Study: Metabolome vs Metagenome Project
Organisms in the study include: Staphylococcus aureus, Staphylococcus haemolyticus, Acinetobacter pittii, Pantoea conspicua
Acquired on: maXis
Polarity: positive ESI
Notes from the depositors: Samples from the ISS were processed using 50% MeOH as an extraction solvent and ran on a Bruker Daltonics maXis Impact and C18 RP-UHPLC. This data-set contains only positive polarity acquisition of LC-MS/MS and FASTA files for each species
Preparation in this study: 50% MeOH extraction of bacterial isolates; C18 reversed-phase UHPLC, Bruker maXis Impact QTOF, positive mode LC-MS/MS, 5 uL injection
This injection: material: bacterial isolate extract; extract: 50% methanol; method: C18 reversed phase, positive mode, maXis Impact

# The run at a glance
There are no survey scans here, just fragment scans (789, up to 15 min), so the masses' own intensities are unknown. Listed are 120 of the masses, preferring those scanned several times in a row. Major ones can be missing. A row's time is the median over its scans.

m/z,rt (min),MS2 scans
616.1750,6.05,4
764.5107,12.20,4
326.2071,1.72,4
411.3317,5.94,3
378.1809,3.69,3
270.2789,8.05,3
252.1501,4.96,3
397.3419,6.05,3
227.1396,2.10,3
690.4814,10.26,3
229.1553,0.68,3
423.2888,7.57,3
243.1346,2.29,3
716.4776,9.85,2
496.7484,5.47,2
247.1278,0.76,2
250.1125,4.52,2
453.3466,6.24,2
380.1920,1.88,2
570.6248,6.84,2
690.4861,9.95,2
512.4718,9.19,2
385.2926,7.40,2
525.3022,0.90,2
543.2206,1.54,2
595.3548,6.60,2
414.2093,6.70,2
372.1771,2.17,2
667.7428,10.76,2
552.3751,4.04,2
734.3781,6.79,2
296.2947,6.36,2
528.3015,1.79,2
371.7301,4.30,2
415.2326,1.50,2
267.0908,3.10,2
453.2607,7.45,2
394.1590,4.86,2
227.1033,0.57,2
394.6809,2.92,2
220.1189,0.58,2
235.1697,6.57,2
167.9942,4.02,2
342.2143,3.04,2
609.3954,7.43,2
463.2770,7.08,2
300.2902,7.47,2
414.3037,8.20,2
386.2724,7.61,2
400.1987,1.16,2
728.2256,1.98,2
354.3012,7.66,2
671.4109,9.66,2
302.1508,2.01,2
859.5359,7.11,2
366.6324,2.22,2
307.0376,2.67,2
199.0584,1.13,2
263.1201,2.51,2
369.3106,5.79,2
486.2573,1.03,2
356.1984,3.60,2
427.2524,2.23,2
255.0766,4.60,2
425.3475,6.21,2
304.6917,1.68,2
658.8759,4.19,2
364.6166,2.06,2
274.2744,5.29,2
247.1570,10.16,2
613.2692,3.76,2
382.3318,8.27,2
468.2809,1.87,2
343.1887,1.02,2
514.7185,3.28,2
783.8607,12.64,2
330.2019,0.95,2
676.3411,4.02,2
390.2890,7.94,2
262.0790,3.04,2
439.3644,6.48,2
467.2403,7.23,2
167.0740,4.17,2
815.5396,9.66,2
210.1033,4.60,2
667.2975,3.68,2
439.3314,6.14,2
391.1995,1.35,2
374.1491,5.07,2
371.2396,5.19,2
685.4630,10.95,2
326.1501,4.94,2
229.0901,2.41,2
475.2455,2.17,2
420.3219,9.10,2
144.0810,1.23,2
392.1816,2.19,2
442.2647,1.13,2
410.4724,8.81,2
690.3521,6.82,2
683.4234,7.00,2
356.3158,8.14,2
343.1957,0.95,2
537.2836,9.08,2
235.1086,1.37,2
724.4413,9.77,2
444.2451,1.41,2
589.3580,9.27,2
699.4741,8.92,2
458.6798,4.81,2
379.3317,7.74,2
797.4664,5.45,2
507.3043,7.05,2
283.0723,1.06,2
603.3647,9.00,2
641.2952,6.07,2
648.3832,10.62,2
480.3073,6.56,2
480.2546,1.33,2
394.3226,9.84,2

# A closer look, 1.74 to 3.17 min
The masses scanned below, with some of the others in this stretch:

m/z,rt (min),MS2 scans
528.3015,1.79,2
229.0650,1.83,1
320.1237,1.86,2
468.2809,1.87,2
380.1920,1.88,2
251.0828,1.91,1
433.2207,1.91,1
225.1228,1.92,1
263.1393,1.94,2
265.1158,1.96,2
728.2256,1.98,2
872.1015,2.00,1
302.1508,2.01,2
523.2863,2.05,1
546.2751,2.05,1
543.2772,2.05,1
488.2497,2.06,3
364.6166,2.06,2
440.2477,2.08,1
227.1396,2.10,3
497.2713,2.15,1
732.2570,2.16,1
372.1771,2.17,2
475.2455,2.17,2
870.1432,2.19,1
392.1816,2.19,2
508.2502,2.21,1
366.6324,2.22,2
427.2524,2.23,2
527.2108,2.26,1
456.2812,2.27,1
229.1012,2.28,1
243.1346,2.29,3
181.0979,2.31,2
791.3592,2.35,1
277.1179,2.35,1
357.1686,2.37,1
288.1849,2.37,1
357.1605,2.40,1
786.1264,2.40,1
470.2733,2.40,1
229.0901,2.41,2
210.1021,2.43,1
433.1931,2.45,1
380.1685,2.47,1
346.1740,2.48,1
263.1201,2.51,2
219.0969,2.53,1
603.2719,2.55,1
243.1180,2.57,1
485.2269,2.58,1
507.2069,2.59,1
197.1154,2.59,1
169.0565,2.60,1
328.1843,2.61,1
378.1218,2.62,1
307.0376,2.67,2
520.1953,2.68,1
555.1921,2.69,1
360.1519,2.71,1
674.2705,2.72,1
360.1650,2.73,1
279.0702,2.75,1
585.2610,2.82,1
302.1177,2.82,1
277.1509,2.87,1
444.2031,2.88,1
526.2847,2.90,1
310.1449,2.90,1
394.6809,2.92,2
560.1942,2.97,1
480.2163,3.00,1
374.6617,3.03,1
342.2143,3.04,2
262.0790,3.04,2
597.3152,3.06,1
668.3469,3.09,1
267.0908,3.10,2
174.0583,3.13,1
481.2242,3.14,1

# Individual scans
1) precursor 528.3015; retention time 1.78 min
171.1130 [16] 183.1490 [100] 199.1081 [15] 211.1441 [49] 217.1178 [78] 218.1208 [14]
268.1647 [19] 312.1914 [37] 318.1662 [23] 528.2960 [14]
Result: C24H42N5O8+; most likely C24H41N5O8 as [M+H]+. No structure assigned. Estimated probability 0.96. Likely class: Polypeptides.
Chance of each structure for C24H41N5O8 [M+H]+: CC(C)CC(NC(=O)C1CCCN1)C(=O)NC(C(=O)N1CCCC1C(=O)NC(C(=O)O)C(C)O)C(C)O (in silico) 13% | CCC(C)C(NC(=O)C1CCCN1)C(=O)NC(C(=O)N1CCCC1C(=O)NC(C(=O)O)C(C)O)C(C)O (in silico) 5% | not listed 82%

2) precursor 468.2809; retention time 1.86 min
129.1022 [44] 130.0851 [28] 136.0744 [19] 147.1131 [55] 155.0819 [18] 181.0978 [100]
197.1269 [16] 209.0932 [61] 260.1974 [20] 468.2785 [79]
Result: Ion formula probably C22H38N5O6+. A better scan would help confirm this. Estimated probability 0.77.
Chance of each structure for C22H37N5O6 [M+H]+: CC(C)CC(NC(=O)C1CCCN1C(=O)C1CCC(=O)N1)C(=O)NC(CCCCN)C(=O)O (in silico) 8% | CC(C)CC(NC(=O)C(CCCCN)NC(=O)C1CCCN1C(=O)C1CCC(=O)N1)C(=O)O (in silico) 3% | not listed 89%

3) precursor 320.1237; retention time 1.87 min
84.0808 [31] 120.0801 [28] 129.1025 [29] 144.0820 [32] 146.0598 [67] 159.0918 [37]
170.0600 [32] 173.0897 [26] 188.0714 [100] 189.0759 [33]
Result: C15H18N3O5+; most likely C15H17N3O5 as [M+H]+. No structure assigned. Estimated probability 0.83. Likely class: Carboxylic acids and derivatives.
Chance of each structure for C15H17N3O5 [M+H]+: O=C(CCC(=O)NC(Cc1c[nH]c2ccccc12)C(=O)O)NO 14% | Tryptophyl-Aspartate, NC(Cc1c[nH]c2ccccc12)C(=O)NC(CC(=O)O)C(=O)O 7% | aspartyltryptophan, NC(CC(=O)O)C(=O)NC(Cc1c[nH]c2ccccc12)C(=O)O 6% | NC(CC(=O)NC(Cc1c[nH]c2ccccc12)C(=O)O)C(=O)O 5% | NC(=O)CC(NC(Cc1c[nH]c2ccccc12)C(=O)O)C(=O)O 4% | not listed 64%

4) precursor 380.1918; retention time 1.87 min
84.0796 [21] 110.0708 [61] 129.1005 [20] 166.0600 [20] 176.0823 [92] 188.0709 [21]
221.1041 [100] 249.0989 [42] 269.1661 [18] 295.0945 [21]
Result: C17H26N5O5+; most likely C17H25N5O5 as [M+H]+. No structure assigned. Estimated probability 0.75.
Chance of each structure for C17H25N5O5 [M+H]+: COC(=O)C(NC(=O)C(Cc1cnc[nH]1)NC(=O)C1CCC(=O)N1)C(C)C (in silico) 8% | CC(C)CC(NC(=O)C(Cc1cnc[nH]1)NC(=O)C1CCC(=O)N1)C(=O)O (in silico) 6% | CCC(C)C(NC(=O)C(Cc1cnc[nH]1)NC(=O)C1CCC(=O)N1)C(=O)O (in silico) 4% | not listed 82%

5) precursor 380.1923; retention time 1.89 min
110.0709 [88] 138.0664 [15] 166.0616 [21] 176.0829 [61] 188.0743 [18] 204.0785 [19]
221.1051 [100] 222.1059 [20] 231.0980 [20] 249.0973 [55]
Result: C17H26N5O5+; most likely C17H25N5O5 as [M+H]+. No structure assigned. Estimated probability 0.80.
Chance of each structure for C17H25N5O5 [M+H]+: COC(=O)C(NC(=O)C(Cc1cnc[nH]1)NC(=O)C1CCC(=O)N1)C(C)C (in silico) 8% | CC(C)CC(NC(=O)C(Cc1cnc[nH]1)NC(=O)C1CCC(=O)N1)C(=O)O (in silico) 6% | CCC(C)C(NC(=O)C(Cc1cnc[nH]1)NC(=O)C1CCC(=O)N1)C(=O)O (in silico) 5% | not listed 81%

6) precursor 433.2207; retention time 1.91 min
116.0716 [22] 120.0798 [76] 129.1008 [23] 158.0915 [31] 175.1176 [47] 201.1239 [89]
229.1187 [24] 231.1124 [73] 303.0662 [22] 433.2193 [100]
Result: By mass alone: 158.0915 C6H12N3O2+, 120.0798 C8H10N+. Commonly read as 120.0798 (phenylalanine immonium), though other structures fit. Formula: undetermined. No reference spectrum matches.

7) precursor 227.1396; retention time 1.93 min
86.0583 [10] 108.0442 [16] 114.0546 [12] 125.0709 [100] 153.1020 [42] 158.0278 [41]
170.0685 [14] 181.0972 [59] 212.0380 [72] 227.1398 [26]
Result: C11H19N2O3+; most likely C11H18N2O3 as [M+H]+. No structure assigned. Estimated probability 0.97. Likely class: Carboxylic acids and derivatives.

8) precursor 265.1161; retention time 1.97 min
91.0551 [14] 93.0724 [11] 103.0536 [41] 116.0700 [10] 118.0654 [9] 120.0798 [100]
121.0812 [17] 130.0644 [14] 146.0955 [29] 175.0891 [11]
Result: Ion formula probably C11H18N2NaO4+. Another ion of the same compound would help confirm this. Estimated probability 0.79.

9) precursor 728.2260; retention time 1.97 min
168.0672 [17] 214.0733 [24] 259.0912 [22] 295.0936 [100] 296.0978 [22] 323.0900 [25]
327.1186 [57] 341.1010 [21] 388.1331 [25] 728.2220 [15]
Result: Formula: undetermined. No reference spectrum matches.

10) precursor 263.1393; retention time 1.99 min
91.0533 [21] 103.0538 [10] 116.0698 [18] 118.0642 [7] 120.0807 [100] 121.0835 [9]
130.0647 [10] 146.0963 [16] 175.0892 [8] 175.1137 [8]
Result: C14H19N2O3+; most likely C14H18N2O3 as [M+H]+. No structure assigned. Estimated probability 0.82. Likely class: Carboxylic acids and derivatives.

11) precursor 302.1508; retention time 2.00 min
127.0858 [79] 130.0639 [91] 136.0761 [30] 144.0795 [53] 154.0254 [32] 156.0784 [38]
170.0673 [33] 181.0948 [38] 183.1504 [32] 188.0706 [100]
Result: Ion formula probably C16H20N3O3+. A better scan would help confirm this. Estimated probability 0.72.

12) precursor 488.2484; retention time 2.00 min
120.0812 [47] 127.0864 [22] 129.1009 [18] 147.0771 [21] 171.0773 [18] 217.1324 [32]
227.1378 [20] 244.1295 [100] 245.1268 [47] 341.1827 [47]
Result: By mass alone: 120.0812 C8H10N+. Commonly read as 120.0812 (phenylalanine immonium), though other structures fit. Formula: undetermined. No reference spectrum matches.

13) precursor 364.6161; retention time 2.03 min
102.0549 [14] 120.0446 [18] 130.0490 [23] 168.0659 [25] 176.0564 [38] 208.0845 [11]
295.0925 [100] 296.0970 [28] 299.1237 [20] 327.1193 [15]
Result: By mass alone: 130.0490 C5H8NO3+, 102.0549 C4H8NO2+. Formula: undetermined. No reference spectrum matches.

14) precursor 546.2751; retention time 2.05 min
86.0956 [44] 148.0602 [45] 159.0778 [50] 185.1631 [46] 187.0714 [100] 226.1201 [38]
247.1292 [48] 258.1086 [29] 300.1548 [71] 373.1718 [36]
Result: C23H40N5O10+; most likely C23H39N5O10 as [M+H]+. No structure assigned. Estimated probability 0.92.

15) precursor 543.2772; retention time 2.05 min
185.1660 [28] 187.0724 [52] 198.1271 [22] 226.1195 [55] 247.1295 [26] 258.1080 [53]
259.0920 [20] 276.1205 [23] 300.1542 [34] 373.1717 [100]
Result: C23H39N6O9+; most likely C23H38N6O9 as [M+H]+. No structure assigned. Estimated probability 0.91.

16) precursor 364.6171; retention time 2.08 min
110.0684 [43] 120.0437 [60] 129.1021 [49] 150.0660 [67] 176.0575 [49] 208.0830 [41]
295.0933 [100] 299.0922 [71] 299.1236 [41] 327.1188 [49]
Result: Formula: undetermined. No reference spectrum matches.

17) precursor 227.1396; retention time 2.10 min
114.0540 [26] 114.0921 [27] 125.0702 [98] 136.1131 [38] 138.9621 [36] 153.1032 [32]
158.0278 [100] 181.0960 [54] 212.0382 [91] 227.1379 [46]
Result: Ion formula probably C11H19N2O3+. A better scan would help confirm this. Some main peaks are unassigned, so the spectrum may be mixed.

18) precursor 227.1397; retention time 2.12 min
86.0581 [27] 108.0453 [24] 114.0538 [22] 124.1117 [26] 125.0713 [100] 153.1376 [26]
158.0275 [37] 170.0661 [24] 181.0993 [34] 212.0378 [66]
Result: Ion formula probably C11H19N2O3+. This spectrum alone may not be enough to confirm it.

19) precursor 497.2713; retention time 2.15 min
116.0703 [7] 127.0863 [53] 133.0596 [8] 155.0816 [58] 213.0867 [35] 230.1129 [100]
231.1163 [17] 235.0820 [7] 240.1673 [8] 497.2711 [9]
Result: Tentatively CCC(C)C(NC(=O)C1CCCN1C(=O)CN)C(=O)N1CCCC1C(=O)NC(CC(N)=O)C(=O)O or a related isomer (C22H36N6O7, [M+H]+). Estimated probability 0.51. Likely class: Polypeptides.
Chance of each structure for C22H36N6O7 [M+H]+: CCC(C)C(NC(=O)C1CCCN1C(=O)CN)C(=O)N1CCCC1C(=O)NC(CC(N)=O)C(=O)O 22% | CC(C)CC(NC(=O)C1CCCN1C(=O)CN)C(=O)N1CCCC1C(=O)NC(CC(N)=O)C(=O)O (in silico) 6% | not listed 72%

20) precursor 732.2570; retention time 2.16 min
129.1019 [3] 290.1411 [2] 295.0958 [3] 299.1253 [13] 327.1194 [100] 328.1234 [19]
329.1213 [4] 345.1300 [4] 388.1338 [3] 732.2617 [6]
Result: Ion formula probably C30H38N9O13+. Estimated probability 0.76. Likely class: Carboxylic acids and derivatives.

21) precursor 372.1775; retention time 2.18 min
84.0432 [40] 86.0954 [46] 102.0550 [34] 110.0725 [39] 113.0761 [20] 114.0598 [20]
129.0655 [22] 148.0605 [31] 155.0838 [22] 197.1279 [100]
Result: By mass alone: 129.0655 C5H9N2O2+, 102.0550 C4H8NO2+, 86.0954 C5H12N+. Commonly read as 86.0954 (leucine or isoleucine immonium), though other structures fit. Formula: undetermined. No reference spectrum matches.

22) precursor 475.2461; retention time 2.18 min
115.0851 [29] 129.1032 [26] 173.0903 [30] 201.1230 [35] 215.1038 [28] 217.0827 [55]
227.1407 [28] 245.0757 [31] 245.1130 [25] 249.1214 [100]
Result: Formula: undetermined. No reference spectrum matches.

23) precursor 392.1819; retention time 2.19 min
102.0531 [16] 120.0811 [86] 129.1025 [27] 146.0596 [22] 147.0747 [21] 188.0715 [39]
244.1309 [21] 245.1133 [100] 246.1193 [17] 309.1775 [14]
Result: Ion formula probably C19H26N3O6+. Estimated probability 0.59.
Chance of each structure for C19H25N3O6 [M+H]+: NC(Cc1ccccc1)C(=O)N1CCC(C(=O)NC(CC(=O)O)C(=O)O)CC1 19% | Phe-Glu-Pro, NC(Cc1ccccc1)C(=O)NC(CCC(=O)O)C(=O)N1CCCC1C(=O)O 4% | not listed 77%

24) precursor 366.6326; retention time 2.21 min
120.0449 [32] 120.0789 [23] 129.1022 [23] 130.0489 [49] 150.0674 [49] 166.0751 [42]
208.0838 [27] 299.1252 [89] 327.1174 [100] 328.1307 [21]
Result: By mass alone: 130.0489 C5H8NO3+, 129.1022 C6H13N2O+. Formula: undetermined. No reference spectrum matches.

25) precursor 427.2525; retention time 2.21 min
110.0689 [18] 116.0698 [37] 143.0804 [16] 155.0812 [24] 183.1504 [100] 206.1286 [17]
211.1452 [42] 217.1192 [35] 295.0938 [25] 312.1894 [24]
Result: By mass alone: 116.0698 C5H10NO2+. Formula: undetermined. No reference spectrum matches.

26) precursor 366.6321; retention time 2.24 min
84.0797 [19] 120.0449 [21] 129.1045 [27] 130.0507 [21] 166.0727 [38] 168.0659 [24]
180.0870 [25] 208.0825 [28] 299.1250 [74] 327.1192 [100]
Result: By mass alone: 84.0797 C5H10N+. Commonly read as 84.0797 (lysine or pipecolate immonium), though other structures fit. Formula: undetermined. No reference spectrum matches.

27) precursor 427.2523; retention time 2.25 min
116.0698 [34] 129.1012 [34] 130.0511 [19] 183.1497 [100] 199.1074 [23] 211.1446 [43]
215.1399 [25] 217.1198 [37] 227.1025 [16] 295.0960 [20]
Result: By mass alone: 116.0698 C5H10NO2+. Formula: undetermined. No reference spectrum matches.

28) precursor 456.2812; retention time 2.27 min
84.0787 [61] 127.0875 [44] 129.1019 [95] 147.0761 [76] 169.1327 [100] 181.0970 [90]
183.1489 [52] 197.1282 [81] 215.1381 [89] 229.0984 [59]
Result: By mass alone: 147.0761 C5H11N2O3+. Formula: undetermined. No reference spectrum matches.

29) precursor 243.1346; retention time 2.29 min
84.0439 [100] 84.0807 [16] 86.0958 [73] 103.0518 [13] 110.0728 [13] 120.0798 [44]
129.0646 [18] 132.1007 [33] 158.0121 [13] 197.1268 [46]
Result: Ion formula probably C11H19N2O4+. Estimated probability 0.69. Likely class: Carboxylic acids and derivatives.
Chance of each structure for C11H18N2O4 [M+H]+: Pyroglutamylleucine, CC(C)CC(NC(=O)C1CCC(=O)N1)C(=O)O 12% | PyroglutamylIsoleucine, CCC(C)C(NC(=O)C1CCC(=O)N1)C(=O)O 4% | CC=C(NC=O)C(=O)NC(CC(C)C)C(=O)O (in silico) 4% | not listed 80%

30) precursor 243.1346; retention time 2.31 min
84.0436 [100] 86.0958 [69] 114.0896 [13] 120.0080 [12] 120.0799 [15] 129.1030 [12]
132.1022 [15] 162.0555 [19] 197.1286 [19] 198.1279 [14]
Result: Mass differences fit CH2O2 to 197.1286. Ion formula probably C11H19N2O4+. Estimated probability 0.83. Likely class: Carboxylic acids and derivatives.
Chance of each structure for C11H18N2O4 [M+H]+: Pyroglutamylleucine, CC(C)CC(NC(=O)C1CCC(=O)N1)C(=O)O 15% | CC=C(NC=O)C(=O)NC(CC(C)C)C(=O)O (in silico) 3% | not listed 82%

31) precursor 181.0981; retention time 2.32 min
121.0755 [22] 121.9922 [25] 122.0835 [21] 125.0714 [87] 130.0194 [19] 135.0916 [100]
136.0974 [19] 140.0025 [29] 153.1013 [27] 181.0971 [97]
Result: Mass differences fit CH2O2 to 135.0916. Ion formula probably C9H13N2O2+. A better scan would help confirm this. Estimated probability 0.88.

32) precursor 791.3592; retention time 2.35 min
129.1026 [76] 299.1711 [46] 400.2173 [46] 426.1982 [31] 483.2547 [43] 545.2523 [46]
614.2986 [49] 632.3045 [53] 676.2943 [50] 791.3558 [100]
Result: By mass alone: 129.1026 C6H13N2O+. Formula: undetermined. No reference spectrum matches.

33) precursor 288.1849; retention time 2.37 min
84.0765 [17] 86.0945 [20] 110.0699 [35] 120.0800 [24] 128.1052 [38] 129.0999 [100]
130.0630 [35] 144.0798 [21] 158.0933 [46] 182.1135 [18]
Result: Formula: undetermined. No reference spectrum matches.

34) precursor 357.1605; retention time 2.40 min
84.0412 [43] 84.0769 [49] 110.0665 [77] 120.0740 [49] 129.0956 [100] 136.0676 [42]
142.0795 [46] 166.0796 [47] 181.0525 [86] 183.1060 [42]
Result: Formula: undetermined. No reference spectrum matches.

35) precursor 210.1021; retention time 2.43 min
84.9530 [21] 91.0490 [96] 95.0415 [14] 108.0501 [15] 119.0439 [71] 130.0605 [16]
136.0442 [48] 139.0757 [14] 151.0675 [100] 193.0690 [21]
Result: Formula: undetermined. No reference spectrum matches.

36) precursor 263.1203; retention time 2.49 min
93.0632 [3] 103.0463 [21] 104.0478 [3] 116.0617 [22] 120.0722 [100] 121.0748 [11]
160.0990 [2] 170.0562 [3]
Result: Tentative formulas, best first: C14H19N2OS+ 0.09. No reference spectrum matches.

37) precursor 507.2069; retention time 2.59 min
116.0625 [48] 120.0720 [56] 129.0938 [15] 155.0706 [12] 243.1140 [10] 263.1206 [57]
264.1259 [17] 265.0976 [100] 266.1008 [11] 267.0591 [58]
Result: By mass alone: 155.0706 C8H11O3+. Formula: undetermined. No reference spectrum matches.

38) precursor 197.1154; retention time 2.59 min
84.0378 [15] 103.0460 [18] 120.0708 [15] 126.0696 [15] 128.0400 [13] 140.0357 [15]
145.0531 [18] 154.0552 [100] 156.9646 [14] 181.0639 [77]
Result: Formula: undetermined. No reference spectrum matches.

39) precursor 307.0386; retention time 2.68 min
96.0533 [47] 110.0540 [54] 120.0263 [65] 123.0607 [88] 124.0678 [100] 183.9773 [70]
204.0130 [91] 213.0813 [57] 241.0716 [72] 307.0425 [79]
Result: Formula: undetermined. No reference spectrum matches.

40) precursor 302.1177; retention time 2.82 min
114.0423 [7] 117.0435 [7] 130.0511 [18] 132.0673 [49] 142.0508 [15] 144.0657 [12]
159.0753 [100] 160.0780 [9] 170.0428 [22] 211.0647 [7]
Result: By mass alone: 159.0753 C6H11N2O3+, 144.0657 C6H10NO3+. Tentative formulas, best first: C12H20N3O4S+ 0.09. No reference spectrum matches.

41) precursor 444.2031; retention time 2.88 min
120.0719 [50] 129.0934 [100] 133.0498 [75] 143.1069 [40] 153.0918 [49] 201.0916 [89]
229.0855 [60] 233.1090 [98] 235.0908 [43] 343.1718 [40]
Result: By mass alone: 143.1069 C8H15O2+. Formula: undetermined. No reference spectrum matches.

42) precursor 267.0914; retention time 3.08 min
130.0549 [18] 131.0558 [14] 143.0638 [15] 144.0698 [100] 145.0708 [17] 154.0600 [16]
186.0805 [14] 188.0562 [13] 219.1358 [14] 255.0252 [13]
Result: By mass alone: 154.0600 C6H8N3O2+. Formula: undetermined. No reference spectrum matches.

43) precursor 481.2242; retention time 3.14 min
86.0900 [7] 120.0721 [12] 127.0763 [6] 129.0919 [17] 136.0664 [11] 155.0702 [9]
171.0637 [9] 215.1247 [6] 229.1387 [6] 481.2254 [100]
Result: By mass alone: 155.0702 C8H11O3+. Formula: undetermined. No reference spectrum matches.

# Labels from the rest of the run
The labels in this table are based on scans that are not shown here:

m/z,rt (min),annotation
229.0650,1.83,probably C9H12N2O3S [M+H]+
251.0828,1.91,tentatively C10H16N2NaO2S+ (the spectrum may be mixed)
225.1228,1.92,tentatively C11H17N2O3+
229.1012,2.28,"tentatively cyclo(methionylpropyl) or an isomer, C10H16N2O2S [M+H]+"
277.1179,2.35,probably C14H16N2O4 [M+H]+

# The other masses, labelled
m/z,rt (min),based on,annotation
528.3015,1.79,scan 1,probably C24H41N5O8 [M+H]+
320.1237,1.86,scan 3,probably C15H17N3O5 [M+H]+
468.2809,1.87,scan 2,tentatively C22H38N5O6+
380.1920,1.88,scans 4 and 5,probably C17H25N5O5 [M+H]+
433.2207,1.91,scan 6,unknown
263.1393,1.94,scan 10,probably C14H18N2O3 [M+H]+
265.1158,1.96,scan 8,tentatively C11H18N2NaO4+
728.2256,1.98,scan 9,unknown
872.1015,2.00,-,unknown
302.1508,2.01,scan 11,tentatively C16H20N3O3+
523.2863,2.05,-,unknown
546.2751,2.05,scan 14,probably C23H39N5O10 [M+H]+
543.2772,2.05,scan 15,probably C23H38N6O9 [M+H]+
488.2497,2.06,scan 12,unknown
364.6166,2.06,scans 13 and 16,unknown
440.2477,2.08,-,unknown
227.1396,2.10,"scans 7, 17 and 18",probably C11H18N2O3 [M+H]+
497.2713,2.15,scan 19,"tentatively CCC(C)C(NC(=O)C1CCCN1C(=O)CN)C(=O)N1CCCC1C(=O)NC(CC(N)=O)C(=O)O or an isomer, C22H36N6O7 [M+H]+"
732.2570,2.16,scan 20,tentatively C30H38N9O13+
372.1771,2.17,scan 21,unknown
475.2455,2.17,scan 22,unknown
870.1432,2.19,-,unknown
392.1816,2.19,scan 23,tentatively C19H26N3O6+
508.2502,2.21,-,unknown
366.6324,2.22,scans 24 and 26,unknown
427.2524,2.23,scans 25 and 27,unknown
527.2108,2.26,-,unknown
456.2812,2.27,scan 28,unknown
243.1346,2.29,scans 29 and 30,tentatively C11H19N2O4+
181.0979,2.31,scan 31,tentatively C9H13N2O2+
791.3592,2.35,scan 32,unknown
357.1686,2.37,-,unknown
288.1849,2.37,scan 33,unknown
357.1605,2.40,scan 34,unknown
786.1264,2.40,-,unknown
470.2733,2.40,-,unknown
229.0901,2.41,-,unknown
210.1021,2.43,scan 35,unknown
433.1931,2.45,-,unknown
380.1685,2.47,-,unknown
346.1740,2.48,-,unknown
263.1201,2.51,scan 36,unknown
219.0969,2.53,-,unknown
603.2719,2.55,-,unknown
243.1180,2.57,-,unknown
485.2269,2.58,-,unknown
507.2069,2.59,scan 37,unknown
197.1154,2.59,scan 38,unknown
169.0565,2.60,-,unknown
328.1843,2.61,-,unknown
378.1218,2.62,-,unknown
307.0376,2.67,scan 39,unknown
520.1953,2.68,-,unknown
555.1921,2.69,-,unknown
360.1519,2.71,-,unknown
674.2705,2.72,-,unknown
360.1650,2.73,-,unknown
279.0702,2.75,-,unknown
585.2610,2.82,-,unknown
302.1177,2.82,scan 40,unknown
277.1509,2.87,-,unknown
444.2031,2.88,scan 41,unknown
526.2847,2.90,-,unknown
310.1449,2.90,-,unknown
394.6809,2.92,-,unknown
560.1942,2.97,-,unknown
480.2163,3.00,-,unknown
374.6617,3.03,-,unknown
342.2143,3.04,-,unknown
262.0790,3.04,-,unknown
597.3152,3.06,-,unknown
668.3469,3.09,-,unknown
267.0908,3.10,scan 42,unknown
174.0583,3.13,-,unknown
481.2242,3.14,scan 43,unknown